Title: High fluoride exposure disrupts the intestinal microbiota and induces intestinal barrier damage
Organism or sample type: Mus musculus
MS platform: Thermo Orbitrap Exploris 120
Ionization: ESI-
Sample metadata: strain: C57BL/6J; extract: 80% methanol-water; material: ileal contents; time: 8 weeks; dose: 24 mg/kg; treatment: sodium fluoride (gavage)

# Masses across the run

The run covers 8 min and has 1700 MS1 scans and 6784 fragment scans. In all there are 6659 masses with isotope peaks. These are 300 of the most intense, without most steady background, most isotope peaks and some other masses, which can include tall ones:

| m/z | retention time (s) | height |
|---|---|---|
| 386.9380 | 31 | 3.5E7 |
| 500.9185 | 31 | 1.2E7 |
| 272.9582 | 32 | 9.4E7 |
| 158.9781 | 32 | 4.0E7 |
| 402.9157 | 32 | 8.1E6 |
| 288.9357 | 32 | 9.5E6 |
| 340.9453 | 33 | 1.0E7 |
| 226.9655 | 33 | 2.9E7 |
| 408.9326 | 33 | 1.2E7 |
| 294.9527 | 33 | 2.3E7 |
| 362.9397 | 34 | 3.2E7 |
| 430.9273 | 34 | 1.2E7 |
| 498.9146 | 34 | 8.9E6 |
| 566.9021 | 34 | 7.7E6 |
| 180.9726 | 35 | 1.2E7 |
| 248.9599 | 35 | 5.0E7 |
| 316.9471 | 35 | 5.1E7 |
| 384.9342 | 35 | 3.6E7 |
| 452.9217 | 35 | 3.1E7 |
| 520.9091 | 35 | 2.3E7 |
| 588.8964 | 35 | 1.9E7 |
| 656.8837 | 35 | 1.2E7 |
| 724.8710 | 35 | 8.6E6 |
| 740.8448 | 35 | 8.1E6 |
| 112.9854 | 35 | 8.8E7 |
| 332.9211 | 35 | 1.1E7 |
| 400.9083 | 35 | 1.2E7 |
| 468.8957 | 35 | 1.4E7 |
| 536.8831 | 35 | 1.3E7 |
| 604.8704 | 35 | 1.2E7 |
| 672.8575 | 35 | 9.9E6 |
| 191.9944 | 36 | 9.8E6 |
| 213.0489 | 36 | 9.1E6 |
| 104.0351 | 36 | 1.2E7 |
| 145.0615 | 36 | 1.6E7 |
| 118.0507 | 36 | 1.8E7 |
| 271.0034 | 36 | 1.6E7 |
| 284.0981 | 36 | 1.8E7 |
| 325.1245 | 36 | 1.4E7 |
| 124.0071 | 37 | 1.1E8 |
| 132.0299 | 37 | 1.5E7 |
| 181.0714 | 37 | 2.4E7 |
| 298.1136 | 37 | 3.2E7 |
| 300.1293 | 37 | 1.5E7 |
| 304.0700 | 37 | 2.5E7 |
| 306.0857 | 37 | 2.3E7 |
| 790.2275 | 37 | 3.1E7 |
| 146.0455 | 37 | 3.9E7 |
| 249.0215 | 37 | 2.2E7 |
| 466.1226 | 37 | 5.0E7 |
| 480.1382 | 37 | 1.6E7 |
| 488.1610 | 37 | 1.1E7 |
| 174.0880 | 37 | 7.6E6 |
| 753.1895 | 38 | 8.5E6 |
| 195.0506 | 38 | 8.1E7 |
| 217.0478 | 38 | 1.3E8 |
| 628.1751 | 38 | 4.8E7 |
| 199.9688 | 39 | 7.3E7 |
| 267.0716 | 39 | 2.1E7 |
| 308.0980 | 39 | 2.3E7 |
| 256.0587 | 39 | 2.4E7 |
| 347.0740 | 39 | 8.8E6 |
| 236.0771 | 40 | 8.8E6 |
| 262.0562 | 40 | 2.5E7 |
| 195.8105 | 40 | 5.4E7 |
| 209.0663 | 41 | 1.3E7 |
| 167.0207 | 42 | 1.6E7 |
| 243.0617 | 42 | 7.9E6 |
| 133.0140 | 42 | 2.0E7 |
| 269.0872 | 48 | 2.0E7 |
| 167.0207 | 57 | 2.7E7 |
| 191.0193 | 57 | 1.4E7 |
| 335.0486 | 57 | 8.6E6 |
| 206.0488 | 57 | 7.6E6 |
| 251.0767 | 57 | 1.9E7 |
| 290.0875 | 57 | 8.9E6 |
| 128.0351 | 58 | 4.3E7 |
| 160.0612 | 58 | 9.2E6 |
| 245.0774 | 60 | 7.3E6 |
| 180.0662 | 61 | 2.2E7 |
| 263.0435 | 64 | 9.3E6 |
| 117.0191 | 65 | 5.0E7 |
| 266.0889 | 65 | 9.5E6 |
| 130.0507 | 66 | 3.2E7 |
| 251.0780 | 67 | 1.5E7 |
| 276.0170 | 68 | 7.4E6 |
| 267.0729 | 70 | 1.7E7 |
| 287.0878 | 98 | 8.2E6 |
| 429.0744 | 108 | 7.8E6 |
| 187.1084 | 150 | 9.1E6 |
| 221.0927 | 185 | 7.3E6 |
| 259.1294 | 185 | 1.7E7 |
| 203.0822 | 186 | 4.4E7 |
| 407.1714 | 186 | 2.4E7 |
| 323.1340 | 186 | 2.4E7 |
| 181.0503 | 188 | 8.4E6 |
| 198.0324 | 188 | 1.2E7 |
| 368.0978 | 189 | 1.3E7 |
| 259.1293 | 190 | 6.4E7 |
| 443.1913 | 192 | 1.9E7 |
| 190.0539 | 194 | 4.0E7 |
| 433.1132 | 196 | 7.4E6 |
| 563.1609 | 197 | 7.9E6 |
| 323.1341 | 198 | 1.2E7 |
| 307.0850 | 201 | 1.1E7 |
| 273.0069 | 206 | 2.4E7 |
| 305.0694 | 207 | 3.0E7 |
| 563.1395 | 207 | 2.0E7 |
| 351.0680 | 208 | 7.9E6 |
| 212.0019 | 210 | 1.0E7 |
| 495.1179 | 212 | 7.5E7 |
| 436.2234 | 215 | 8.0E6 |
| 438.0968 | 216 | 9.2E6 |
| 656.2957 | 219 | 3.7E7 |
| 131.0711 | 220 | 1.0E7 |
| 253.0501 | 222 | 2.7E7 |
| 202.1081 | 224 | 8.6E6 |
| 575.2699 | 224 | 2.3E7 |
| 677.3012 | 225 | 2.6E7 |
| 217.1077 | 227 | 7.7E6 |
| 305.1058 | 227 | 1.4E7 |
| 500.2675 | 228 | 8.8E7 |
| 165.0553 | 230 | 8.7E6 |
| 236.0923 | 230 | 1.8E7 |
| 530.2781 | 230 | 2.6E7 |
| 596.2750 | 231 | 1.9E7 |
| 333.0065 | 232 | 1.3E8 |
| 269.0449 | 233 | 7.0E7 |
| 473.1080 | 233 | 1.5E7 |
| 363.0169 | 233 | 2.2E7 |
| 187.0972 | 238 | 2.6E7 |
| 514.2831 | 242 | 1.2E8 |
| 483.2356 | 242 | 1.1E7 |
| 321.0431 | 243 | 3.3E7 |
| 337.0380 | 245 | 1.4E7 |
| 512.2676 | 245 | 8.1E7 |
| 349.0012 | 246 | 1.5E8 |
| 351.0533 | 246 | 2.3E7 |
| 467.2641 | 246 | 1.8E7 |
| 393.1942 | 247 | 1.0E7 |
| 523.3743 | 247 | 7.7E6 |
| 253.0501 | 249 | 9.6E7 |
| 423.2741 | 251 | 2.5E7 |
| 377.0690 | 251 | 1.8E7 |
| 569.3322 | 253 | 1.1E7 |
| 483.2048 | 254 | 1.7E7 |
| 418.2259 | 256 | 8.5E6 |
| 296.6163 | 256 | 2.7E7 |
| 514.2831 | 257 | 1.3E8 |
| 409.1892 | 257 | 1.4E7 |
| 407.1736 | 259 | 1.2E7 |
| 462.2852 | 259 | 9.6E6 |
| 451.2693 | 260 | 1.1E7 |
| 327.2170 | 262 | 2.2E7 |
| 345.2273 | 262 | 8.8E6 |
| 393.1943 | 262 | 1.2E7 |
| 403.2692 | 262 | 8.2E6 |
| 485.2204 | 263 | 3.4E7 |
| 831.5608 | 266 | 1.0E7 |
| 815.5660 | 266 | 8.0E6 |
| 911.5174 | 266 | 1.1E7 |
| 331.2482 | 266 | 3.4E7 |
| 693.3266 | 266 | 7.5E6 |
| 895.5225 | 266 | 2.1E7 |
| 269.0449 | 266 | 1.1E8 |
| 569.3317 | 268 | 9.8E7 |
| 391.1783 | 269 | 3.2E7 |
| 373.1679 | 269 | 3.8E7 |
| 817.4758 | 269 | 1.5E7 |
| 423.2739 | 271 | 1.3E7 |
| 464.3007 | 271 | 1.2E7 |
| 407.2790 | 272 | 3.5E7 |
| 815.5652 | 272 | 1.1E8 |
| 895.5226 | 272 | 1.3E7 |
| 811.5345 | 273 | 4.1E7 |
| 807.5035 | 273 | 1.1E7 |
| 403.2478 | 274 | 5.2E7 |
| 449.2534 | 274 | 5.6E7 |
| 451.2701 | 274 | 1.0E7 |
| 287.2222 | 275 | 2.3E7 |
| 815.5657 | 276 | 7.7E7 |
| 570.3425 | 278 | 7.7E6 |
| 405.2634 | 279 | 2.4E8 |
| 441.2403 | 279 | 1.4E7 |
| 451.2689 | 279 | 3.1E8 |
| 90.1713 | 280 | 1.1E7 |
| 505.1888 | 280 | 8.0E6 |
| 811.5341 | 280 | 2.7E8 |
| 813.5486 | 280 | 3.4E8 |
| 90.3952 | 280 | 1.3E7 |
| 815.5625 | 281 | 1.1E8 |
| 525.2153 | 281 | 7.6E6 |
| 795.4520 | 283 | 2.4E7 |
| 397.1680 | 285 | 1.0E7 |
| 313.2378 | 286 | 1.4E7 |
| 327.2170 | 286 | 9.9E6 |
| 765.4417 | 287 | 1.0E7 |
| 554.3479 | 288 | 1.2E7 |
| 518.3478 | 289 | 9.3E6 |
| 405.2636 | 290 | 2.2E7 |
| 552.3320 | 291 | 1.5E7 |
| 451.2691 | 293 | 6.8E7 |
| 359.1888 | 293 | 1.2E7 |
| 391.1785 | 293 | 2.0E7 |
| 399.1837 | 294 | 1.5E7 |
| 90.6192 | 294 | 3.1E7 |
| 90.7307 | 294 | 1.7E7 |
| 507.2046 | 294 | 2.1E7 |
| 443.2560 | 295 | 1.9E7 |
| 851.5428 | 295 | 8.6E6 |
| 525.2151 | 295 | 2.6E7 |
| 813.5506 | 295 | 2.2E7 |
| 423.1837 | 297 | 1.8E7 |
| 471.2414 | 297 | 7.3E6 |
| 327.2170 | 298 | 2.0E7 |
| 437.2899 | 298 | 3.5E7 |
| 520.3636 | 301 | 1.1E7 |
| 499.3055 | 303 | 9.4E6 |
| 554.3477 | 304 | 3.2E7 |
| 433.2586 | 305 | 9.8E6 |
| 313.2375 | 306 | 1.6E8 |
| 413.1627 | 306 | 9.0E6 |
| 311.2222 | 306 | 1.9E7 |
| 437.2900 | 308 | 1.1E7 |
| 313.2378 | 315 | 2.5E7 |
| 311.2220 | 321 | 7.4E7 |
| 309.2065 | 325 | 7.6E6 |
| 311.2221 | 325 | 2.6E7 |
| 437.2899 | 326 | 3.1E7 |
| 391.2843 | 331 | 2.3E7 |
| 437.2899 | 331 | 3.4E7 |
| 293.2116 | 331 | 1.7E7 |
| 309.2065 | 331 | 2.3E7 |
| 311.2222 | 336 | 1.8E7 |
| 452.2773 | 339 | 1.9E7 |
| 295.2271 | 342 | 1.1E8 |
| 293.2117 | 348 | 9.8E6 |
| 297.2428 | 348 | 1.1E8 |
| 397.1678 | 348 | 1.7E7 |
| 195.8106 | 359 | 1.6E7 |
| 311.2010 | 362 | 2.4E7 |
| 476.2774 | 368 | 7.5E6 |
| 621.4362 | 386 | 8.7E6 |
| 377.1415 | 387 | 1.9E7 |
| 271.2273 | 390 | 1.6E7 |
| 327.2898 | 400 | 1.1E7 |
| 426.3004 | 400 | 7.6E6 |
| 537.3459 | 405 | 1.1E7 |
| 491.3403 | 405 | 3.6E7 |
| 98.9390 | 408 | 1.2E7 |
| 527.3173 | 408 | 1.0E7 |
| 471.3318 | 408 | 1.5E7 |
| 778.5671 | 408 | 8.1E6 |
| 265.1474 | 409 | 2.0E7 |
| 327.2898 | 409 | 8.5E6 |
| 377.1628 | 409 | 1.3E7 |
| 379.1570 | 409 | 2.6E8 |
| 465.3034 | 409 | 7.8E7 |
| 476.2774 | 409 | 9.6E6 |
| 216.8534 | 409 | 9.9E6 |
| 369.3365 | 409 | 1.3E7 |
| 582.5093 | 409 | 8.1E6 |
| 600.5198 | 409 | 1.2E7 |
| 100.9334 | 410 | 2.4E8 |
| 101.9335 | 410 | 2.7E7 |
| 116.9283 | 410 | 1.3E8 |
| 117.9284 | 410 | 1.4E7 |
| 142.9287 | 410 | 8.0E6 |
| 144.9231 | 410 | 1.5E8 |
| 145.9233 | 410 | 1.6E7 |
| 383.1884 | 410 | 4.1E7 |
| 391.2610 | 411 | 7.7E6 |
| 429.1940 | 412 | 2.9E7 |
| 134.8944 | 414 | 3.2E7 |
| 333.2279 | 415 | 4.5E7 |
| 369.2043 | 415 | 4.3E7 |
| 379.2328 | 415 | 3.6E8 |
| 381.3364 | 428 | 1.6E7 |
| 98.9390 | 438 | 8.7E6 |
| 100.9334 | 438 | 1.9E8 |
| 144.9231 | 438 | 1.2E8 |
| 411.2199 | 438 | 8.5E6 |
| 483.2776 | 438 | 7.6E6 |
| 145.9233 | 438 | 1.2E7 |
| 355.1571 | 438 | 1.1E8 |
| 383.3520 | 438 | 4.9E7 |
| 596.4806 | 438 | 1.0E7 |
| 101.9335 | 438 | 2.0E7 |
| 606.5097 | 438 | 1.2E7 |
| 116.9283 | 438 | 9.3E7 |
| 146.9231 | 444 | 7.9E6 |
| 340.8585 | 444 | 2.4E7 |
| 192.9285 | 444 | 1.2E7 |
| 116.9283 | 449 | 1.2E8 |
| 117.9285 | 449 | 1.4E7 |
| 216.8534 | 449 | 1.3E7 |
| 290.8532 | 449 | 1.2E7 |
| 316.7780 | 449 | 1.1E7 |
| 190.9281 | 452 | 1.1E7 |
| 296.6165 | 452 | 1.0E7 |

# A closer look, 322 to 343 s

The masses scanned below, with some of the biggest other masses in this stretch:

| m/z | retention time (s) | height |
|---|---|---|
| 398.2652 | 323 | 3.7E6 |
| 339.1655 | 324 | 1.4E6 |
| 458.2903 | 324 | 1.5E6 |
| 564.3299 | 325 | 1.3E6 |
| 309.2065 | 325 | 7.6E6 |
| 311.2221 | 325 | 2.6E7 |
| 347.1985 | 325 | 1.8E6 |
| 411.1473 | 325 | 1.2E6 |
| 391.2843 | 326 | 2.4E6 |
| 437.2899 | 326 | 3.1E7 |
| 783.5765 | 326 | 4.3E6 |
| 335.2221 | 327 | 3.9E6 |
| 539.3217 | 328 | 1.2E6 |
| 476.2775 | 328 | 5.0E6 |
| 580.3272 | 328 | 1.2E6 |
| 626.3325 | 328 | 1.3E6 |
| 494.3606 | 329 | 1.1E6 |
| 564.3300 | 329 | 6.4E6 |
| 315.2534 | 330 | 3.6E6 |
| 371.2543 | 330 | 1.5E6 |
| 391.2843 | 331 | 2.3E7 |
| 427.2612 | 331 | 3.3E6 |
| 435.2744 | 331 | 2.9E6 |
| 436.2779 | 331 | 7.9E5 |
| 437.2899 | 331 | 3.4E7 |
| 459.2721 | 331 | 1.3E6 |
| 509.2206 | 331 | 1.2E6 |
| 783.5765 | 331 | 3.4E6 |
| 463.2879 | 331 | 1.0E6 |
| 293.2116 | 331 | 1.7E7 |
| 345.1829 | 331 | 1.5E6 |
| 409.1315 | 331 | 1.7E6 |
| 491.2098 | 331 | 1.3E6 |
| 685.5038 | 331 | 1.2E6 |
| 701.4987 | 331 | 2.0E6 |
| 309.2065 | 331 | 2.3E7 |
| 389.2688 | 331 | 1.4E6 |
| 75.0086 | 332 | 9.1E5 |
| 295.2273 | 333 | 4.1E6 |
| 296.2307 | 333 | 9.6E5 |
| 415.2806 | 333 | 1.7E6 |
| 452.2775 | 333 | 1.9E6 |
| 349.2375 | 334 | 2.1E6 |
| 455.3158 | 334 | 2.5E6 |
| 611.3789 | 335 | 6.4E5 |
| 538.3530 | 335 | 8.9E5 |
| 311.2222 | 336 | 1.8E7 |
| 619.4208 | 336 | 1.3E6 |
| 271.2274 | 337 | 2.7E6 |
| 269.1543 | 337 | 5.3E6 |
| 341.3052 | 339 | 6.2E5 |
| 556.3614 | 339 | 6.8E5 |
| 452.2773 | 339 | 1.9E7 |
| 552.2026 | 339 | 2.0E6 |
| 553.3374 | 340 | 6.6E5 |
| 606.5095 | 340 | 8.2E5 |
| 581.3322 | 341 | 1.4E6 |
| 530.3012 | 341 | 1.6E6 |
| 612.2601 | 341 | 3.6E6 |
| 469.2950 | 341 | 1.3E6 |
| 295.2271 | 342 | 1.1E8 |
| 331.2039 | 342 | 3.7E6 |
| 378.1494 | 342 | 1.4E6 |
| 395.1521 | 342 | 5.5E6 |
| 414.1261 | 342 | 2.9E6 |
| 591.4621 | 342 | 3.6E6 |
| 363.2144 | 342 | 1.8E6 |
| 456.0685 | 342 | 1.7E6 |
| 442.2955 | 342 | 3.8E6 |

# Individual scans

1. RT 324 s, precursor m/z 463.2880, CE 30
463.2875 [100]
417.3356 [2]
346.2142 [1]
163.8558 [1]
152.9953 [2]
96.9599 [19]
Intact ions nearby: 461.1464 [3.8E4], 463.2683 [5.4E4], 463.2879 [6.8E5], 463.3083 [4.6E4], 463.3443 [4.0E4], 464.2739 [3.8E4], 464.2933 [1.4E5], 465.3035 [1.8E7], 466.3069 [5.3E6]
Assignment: The ion is C27H43O4S-. Another ion of the same compound would help confirm this.
Assigned peaks: 96.9599 HO4S-; 463.2875 precursor

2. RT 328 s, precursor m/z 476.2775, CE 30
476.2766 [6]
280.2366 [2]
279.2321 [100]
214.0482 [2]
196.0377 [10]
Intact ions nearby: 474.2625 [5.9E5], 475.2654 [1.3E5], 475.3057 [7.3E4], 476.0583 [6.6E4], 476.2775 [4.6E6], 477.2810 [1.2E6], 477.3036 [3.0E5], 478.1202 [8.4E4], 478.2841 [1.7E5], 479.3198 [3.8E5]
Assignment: Fragments are those of a lysophosphatidylethanolamine. Mass fits LPE 18:2, C23H44NO7P, as [M-H]-.
Assigned peaks: 196.0377 C5H11NO5P-; 279.2321 C18H31O2-; 476.2766 precursor

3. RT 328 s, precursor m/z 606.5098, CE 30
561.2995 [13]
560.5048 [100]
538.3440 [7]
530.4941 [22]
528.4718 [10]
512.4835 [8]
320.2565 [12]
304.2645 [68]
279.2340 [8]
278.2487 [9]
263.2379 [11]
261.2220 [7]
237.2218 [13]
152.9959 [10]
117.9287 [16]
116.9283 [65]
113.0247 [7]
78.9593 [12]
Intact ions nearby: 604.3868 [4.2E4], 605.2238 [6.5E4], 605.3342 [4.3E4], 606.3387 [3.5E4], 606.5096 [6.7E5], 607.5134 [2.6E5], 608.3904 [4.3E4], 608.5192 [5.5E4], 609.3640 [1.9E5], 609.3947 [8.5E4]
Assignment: The ion is C37H68NO5-.
Assigned peaks: 113.0247 C5H5O3-; 237.2218 C16H29O-; 261.2220 C18H29O-; 263.2379 C18H31O-; 278.2487 C18H32NO-; 304.2645 C20H34NO-; 512.4835 C35H62NO- (C2H6O4 lost); 530.4941 C35H64NO2- (C2H4O3 lost); 560.5048 C36H66NO3- (CH2O2 lost)

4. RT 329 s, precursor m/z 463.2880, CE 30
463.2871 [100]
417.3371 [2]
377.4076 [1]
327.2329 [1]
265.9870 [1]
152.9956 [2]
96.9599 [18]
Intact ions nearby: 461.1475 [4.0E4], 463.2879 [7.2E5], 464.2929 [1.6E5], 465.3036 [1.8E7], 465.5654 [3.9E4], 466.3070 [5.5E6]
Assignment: Best ion formula, uncertain: C27H43O4S-. Another ion of the same compound would help confirm this.
Assigned peaks: 96.9599 HO4S-; 327.2329 C22H31O2-; 463.2871 precursor

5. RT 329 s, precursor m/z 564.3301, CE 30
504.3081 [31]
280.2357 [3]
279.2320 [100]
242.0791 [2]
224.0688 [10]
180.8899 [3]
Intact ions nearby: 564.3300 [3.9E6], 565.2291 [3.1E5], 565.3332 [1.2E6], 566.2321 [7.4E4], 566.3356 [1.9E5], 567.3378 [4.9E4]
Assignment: LPC 18:2, C26H50NO7P, [M+HCOO]-; lysophosphatidylcholine by its class-specific fragments. Double-bond position and branching are not determined.
Assigned peaks: 224.0688 C7H15NO5P-; 279.2320 C18H31O2-; 504.3081 C25H47NO7P- (C2H4O2 lost)

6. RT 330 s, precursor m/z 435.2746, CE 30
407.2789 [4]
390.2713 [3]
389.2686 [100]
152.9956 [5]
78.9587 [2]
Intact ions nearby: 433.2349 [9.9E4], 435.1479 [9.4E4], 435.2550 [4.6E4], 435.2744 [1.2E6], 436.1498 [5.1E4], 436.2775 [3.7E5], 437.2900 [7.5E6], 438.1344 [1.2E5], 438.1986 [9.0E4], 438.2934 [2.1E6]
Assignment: The ion is C25H39O6-.
Assigned peaks: 389.2686 C24H37O4- (CH2O2 lost)

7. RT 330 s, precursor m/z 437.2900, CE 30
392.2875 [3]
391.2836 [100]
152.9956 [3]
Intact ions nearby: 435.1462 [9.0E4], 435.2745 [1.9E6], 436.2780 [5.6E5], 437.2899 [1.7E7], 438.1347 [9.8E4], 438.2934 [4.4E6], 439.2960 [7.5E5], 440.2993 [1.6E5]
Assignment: The ion is C25H41O6-. Class: Steroids and steroid derivatives.
Assigned peaks: 391.2836 C24H39O4- (CH2O2 lost)

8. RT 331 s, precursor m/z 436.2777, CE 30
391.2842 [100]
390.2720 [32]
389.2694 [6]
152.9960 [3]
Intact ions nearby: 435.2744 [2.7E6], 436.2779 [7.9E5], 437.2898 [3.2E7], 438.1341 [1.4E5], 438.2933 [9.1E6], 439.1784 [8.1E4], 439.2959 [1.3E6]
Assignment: The ion is C25H39O6-. What was isolated is the M+1 isotope of that ion.

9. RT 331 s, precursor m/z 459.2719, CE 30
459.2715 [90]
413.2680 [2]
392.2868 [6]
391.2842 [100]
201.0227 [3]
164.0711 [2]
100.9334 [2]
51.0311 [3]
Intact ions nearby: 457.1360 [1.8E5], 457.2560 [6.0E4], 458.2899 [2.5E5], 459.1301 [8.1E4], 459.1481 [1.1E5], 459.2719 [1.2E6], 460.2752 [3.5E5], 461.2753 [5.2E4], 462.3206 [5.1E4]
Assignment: Elutes with scan 7, and together they fit one molecule, C24H40O4, as [M+HCOO]- there and [M-H+HCOONa]- here. That would make the ion C25H40NaO6-.
Assigned peaks: 391.2842 C24H39O4- (CHNaO2 lost); 459.2715 precursor

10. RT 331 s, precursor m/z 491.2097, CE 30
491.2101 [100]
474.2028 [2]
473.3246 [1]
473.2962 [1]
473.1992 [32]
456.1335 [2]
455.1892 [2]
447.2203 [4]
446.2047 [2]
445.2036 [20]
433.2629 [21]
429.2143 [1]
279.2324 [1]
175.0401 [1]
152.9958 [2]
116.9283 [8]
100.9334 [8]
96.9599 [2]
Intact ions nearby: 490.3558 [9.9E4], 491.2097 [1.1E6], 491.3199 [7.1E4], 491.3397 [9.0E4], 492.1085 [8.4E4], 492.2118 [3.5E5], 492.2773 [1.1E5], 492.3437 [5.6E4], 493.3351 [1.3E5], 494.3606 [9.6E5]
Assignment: Losses from the precursor: H2O to 473.1992, CO2 to 447.2203, CH2O2 to 445.2036.

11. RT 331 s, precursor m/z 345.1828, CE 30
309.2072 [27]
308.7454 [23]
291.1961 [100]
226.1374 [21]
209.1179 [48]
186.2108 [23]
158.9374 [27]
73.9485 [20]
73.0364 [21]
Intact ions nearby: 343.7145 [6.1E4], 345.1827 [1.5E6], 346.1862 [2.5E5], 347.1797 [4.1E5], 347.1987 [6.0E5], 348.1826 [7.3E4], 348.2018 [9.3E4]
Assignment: C18H30ClO4-; most likely C18H30O4 as [M+Cl]-. No structure assigned. Class: Fatty Acyls. Another ion of the same compound would help confirm this.
Assigned peaks: 209.1179 C12H17O3-; 291.1961 C18H27O3-; 309.2072 C18H29O4- (HCl lost)

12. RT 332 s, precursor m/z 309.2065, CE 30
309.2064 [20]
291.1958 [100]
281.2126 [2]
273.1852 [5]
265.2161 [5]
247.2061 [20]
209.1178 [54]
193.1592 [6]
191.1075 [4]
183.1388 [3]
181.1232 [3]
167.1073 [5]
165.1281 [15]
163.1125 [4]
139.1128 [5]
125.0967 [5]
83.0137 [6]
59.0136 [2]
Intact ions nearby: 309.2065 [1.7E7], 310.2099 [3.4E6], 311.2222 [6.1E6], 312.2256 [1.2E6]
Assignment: Appears at about the same time as scan 11, and together they fit one molecule, C18H30O4, as [M+Cl]- there and [M-H]- here. So this ion is probably C18H29O4-.
Assigned peaks: 83.0137 C4H3O2-; 125.0967 C8H13O-; 139.1128 C9H15O-; 163.1125 C11H15O-; 165.1281 C11H17O-; 167.1073 C10H15O2-; 193.1592 C13H21O-; 209.1178 C12H17O3-; 247.2061 C17H27O- (CH2O3 lost); 265.2161 C17H29O2- (CO2 lost); 273.1852 C18H25O2- (2 H2O lost); 291.1958 C18H27O3- (H2O lost); 309.2064 precursor

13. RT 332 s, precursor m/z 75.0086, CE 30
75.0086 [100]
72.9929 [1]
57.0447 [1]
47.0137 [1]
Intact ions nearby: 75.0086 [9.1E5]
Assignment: C2H3O3-; most likely C2H4O3 as [M-H]-. No structure assigned.

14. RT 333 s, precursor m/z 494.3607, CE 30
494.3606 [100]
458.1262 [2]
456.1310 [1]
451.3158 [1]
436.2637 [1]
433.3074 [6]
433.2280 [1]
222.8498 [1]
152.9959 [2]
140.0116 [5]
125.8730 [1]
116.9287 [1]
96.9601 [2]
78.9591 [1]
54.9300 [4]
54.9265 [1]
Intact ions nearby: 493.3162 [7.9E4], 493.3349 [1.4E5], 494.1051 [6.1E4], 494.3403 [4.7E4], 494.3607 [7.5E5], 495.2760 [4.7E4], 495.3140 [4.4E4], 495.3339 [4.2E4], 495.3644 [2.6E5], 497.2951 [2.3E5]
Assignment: Likely the lipid LPE O-20:0 (C25H54NO6P, [M-H]-).
Assigned peaks: 78.9591 O3P-; 140.0116 C2H7NO4P-; 152.9959 C3H6O5P-; 433.3074 C23H46O5P- (C2H7NO lost); 494.3606 precursor

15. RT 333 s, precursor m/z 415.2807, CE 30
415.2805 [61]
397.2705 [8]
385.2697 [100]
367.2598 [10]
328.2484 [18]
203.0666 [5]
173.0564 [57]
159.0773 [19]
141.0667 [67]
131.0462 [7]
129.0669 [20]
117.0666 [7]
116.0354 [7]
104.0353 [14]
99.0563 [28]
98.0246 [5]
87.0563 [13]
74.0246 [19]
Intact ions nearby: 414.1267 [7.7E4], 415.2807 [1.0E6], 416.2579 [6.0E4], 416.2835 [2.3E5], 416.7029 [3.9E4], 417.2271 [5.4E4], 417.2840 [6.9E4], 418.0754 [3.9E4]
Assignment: C21H39N2O6-; most likely C21H40N2O6 as [M-H]-. No structure assigned.
Assigned peaks: 74.0246 C2H4NO2-; 87.0563 C3H7N2O-; 98.0246 C4H4NO2-; 99.0563 C4H7N2O-; 104.0353 C3H6NO3-; 116.0354 C4H6NO3-; 117.0666 C4H9N2O2-; 129.0669 C5H9N2O2-; 131.0462 C4H7N2O3-; 141.0667 C6H9N2O2-; 159.0773 C6H11N2O3-; 173.0564 C6H9N2O4-; 203.0666 C7H11N2O5-; 328.2484 C18H34NO4- (C3H5NO2 lost); 367.2598 C20H35N2O4- (CH4O2 lost); 385.2697 C20H37N2O5- (CH2O lost); 397.2705 C21H37N2O5- (H2O lost); 415.2805 precursor
Ranked candidates for C21H40N2O6 [M-H]-: CCCCCCCCCCCCCC(O)CC(=O)NCC(=O)NC(CO)C(=O)O (in silico) (0.15); CC(C)CCCCCCCCCCC(O)CC(=O)NCC(=O)NC(CO)C(=O)O (in silico) (0.03); other (0.82)

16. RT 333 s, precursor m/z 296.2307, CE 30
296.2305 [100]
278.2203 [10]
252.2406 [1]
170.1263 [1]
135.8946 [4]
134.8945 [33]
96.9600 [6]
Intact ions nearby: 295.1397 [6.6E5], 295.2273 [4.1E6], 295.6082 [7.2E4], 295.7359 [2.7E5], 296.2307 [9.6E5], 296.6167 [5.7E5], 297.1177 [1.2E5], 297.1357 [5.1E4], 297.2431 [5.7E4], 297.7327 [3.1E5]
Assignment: The ion is C18H31O3-. What was isolated is the M+1 isotope of that ion. The spectrum may be mixed.

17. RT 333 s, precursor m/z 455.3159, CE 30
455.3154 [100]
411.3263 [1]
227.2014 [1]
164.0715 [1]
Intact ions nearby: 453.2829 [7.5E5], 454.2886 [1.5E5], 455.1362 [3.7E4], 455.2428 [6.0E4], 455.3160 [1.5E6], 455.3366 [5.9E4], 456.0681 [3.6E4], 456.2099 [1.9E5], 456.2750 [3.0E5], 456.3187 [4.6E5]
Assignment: Best ion formula, uncertain: C29H43O4-.
Assigned peaks: 227.2014 C14H27O2-; 411.3263 C28H43O2- (CO2 lost); 455.3154 precursor
Ranked candidates for C29H44O4 [M-H]-: CC12CCC(C(=O)O)CC1C1=CC(=O)C3C4(C)CCC(O)C(C)(C)C4CCC3(C)C1(C)CC2 (0.37); other (0.63)

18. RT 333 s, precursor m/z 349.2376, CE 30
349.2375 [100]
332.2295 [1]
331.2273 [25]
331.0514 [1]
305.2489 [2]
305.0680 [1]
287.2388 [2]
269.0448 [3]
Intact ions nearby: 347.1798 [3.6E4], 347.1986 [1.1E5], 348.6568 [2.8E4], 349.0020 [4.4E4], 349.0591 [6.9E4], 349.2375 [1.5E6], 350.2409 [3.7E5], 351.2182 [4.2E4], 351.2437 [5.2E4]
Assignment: C21H33O4-; most likely C21H34O4 as [M-H]-. No structure assigned.
Assigned peaks: 305.2489 C20H33O2- (CO2 lost); 331.2273 C21H31O3- (H2O lost); 349.2375 precursor

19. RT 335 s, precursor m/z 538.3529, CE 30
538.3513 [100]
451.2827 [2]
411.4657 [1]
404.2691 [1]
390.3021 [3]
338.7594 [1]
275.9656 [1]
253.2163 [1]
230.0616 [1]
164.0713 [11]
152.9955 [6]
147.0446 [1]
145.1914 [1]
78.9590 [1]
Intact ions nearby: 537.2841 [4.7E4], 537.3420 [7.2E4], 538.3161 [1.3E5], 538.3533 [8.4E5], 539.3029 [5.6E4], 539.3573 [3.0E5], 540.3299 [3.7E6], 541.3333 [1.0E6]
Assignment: The ion is C33H48NO5-.
Assigned peaks: 147.0446 C9H7O2-; 164.0713 C9H10NO2-; 253.2163 C16H29O2-; 538.3513 precursor

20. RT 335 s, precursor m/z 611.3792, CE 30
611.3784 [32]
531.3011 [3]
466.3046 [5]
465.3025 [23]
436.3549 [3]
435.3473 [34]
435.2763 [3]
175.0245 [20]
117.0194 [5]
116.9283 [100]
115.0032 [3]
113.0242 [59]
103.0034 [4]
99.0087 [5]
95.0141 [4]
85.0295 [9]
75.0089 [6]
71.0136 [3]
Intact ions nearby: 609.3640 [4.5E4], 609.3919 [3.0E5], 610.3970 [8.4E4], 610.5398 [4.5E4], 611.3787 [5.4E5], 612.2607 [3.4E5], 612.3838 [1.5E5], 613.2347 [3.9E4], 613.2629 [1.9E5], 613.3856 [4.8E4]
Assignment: C33H55O10-; most likely C33H56O10 as [M-H]-. No structure assigned.

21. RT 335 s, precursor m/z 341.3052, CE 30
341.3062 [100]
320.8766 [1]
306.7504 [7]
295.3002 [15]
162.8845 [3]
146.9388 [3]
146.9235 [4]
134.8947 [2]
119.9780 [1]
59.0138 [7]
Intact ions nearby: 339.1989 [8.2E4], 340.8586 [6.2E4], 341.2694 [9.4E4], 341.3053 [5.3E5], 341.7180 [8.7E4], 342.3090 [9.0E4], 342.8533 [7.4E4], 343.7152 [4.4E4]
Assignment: The ion is C21H41O3-.
Assigned peaks: 59.0138 C2H3O2-; 295.3002 C20H39O- (CH2O2 lost); 341.3062 precursor

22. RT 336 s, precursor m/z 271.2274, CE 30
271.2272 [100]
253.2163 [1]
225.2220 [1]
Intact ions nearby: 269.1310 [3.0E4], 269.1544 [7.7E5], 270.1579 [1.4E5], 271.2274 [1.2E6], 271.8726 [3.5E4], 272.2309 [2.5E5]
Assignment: The ion is C16H31O3-.
Assigned peaks: 225.2220 C15H29O- (CH2O2 lost); 253.2163 C16H29O2- (H2O lost); 271.2272 precursor

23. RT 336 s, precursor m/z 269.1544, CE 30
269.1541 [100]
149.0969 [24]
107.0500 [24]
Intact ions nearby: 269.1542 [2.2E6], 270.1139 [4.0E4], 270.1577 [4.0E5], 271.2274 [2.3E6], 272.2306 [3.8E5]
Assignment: C18H21O2-; most likely C18H22O2 as [M-H]-. No structure assigned.
Assigned peaks: 107.0500 C7H7O-; 149.0969 C10H13O-; 269.1541 precursor

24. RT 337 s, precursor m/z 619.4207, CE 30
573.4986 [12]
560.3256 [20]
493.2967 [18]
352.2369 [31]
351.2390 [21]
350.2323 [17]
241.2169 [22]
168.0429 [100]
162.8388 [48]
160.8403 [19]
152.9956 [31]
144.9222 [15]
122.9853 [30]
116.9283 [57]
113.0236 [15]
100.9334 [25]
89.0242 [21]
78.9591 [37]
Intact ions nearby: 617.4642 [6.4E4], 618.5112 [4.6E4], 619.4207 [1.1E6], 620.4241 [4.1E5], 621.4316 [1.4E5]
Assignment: Best ion formula, uncertain: C36H59O8-.

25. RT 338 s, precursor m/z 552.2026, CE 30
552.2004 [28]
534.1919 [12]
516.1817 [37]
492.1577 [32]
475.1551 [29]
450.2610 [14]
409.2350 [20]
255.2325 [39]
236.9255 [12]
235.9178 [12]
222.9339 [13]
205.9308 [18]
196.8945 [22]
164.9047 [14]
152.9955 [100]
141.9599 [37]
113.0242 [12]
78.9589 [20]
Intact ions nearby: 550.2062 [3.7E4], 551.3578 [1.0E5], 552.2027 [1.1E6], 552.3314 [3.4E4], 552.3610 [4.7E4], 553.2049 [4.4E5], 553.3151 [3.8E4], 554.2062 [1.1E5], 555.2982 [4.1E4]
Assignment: Tentative formulas, best first: C23H39NO10PS-, score 0.08. Losses from the precursor: H2O to 534.1919, 2 H2O to 516.1817. Small ions: 113.0242 C5H5O3-.

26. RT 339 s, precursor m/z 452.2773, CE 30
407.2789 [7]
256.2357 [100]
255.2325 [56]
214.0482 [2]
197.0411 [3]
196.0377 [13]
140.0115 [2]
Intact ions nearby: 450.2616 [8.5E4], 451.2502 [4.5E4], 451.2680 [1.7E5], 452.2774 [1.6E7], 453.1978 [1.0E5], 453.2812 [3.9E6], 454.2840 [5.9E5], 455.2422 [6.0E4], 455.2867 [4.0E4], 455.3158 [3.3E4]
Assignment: lysophosphatidylethanolamine; LPE 16:0; C21H44NO7P; [M-H]-. Branching and the place of the chain on the backbone are not determined.
Assigned peaks: 196.0377 C5H11NO5P-; 255.2325 C16H31O2-

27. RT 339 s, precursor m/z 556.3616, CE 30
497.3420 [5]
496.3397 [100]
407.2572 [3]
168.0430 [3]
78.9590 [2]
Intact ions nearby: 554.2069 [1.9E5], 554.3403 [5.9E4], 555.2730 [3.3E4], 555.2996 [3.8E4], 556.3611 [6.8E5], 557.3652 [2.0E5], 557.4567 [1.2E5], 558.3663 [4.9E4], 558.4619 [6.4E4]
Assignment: Tentative formulas, best first: C26H55NO9P-, score 0.67. Losses from the precursor: C2H4O2 to 496.3397.

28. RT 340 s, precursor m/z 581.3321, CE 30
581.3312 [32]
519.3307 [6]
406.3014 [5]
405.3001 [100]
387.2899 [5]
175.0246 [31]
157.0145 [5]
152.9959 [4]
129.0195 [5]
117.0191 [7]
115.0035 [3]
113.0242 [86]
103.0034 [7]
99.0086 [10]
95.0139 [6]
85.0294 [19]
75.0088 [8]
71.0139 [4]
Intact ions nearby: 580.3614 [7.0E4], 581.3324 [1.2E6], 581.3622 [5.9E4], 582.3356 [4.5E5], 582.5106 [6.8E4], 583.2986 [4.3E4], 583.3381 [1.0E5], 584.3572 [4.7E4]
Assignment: The ion is C31H49O10-.
Assigned peaks: 75.0088 C2H3O3-; 85.0294 C4H5O2-; 95.0139 C5H3O2-; 99.0086 C4H3O3-; 103.0034 C3H3O4-; 113.0242 C5H5O3-; 117.0191 C4H5O4-; 129.0195 C5H5O4-; 157.0145 C6H5O5-; 175.0246 C6H7O6-; 387.2899 C25H39O3-; 405.3001 C25H41O4-; 519.3307 C30H47O7- (CH2O3 lost); 581.3312 precursor

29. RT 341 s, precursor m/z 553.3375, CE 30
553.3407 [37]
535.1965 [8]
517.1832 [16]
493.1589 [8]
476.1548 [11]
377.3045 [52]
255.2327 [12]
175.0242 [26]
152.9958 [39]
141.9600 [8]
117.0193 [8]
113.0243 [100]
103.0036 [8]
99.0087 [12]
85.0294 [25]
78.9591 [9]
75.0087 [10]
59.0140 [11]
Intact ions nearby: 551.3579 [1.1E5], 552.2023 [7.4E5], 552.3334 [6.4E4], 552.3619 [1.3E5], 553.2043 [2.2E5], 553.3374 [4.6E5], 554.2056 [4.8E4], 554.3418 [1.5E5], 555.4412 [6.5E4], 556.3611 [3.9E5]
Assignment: Best ion formula, uncertain: C30H49O9-.
Assigned peaks: 59.0140 C2H3O2-; 75.0087 C2H3O3-; 85.0294 C4H5O2-; 99.0087 C4H3O3-; 103.0036 C3H3O4-; 113.0243 C5H5O3-; 117.0193 C4H5O4-; 175.0242 C6H7O6-; 255.2327 C16H31O2-; 377.3045 C24H41O3-; 553.3407 precursor

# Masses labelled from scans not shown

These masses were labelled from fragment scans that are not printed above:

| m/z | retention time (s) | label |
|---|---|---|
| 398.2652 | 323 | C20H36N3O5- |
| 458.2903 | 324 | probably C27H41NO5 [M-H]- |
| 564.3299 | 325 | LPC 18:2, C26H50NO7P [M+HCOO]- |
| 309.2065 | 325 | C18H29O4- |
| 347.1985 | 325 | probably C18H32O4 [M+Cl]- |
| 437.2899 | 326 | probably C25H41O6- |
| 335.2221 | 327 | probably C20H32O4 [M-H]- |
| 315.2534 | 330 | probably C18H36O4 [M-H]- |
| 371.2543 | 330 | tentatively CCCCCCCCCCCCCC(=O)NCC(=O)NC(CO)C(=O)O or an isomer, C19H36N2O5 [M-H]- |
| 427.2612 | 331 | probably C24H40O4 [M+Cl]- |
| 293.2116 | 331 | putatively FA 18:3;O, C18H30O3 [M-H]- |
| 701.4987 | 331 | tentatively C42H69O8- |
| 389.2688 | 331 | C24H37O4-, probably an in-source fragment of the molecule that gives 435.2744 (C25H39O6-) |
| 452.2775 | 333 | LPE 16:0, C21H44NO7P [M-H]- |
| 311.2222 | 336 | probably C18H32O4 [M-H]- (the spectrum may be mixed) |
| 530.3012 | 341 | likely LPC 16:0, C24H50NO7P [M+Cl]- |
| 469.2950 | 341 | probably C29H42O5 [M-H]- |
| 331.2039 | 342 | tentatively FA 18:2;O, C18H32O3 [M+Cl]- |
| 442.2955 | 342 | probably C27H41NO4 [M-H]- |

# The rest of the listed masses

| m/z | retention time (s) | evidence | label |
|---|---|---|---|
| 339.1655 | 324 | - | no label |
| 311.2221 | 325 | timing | probably [M-H]- of the molecule that gives 347.1985 (C18H32O4) |
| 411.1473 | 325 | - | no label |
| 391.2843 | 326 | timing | probably [M-H]- of the molecule that gives 437.2899 (C24H40O4) |
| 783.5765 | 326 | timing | probably [2M-H]- of the molecule that gives 437.2899 (C24H40O4) |
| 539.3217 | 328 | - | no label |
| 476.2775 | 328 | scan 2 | LPE 18:2, C23H44NO7P [M-H]- |
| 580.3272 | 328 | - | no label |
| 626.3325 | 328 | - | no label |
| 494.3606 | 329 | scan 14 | likely LPE O-20:0, C25H54NO6P [M-H]- |
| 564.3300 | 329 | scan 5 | LPC 18:2, C26H50NO7P [M+HCOO]- |
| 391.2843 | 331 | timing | probably [M-H]- of the molecule that gives 427.2612 (C24H40O4) |
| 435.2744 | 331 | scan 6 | C25H39O6- |
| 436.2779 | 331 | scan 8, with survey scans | probably an isotope peak of 435.2744 |
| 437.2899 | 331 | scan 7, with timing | probably [M+HCOO]- of the molecule that gives 427.2612 (C24H40O4) |
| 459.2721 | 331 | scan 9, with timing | probably [M-H+HCOONa]- of the molecule that gives 427.2612 (C24H40O4) |
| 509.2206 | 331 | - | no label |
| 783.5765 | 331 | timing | probably [2M-H]- of the molecule that gives 427.2612 (C24H40O4) |
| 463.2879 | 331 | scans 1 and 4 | probably C27H43O4S- |
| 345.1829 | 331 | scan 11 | probably C18H30O4 [M+Cl]- |
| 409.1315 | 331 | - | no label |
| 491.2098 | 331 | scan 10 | no label |
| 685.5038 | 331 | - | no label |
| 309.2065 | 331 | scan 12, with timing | probably [M-H]- of the molecule that gives 345.1829 (C18H30O4) |
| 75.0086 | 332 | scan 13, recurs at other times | probably C2H4O3 [M-H]- (perhaps background, or a peak's tail) |
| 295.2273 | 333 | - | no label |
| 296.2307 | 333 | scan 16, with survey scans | probably an isotope peak of 295.2273 |
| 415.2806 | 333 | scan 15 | probably C21H40N2O6 [M-H]- |
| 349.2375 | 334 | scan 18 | probably C21H34O4 [M-H]- |
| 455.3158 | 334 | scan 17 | tentatively C29H43O4- |
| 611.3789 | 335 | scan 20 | probably C33H56O10 [M-H]- |
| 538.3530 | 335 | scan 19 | C33H48NO5- |
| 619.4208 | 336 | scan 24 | tentatively C36H59O8- |
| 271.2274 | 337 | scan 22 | C16H31O3- |
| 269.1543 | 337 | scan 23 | probably C18H22O2 [M-H]- |
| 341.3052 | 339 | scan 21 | C21H41O3- |
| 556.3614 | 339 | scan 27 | no label |
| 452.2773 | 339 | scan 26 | LPE 16:0, C21H44NO7P [M-H]- |
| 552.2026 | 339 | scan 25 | no label |
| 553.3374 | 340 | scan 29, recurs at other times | tentatively C30H49O9- (perhaps background, or a peak's tail) |
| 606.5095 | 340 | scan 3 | C37H68NO5- |
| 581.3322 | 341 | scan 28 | C31H49O10- |
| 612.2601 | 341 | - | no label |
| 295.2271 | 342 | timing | probably [M-H]- of the molecule that gives 331.2039 (tentatively FA 18:2;O) |
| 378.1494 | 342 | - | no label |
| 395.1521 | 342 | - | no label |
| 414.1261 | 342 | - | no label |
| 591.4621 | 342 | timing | probably [2M-H]- of the molecule that gives 331.2039 (tentatively FA 18:2;O) |
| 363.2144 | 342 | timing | probably [M-H+HCOONa]- of the molecule that gives 331.2039 (tentatively FA 18:2;O) |
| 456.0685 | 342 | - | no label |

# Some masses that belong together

- At 325 s, 2 masses probably come from one molecule, C18H32O4: 347.1985 [M+Cl]- and 311.2221 [M-H]-.
- At 326 s, 3 masses probably come from one molecule, C24H40O4: 437.2899 [M+HCOO]-, 391.2843 [M-H]- and 783.5765 [2M-H]-.
- At 331 s, 5 masses probably come from one molecule, C24H40O4: 427.2612 [M+Cl]-, 391.2843 [M-H]-, 437.2899 [M+HCOO]-, 459.2721 [M-H+HCOONa]- and 783.5765 [2M-H]-.
- At 331 s, 2 masses probably come from one molecule, C18H30O4: 345.1829 [M+Cl]- and 309.2065 [M-H]-.
- At 342 s, 4 masses probably come from one molecule, tentatively FA 18:2;O (C18H32O3): 331.2039 [M+Cl]-, 295.2271 [M-H]-, 363.2144 [M-H+HCOONa]- and 591.4621 [2M-H]-.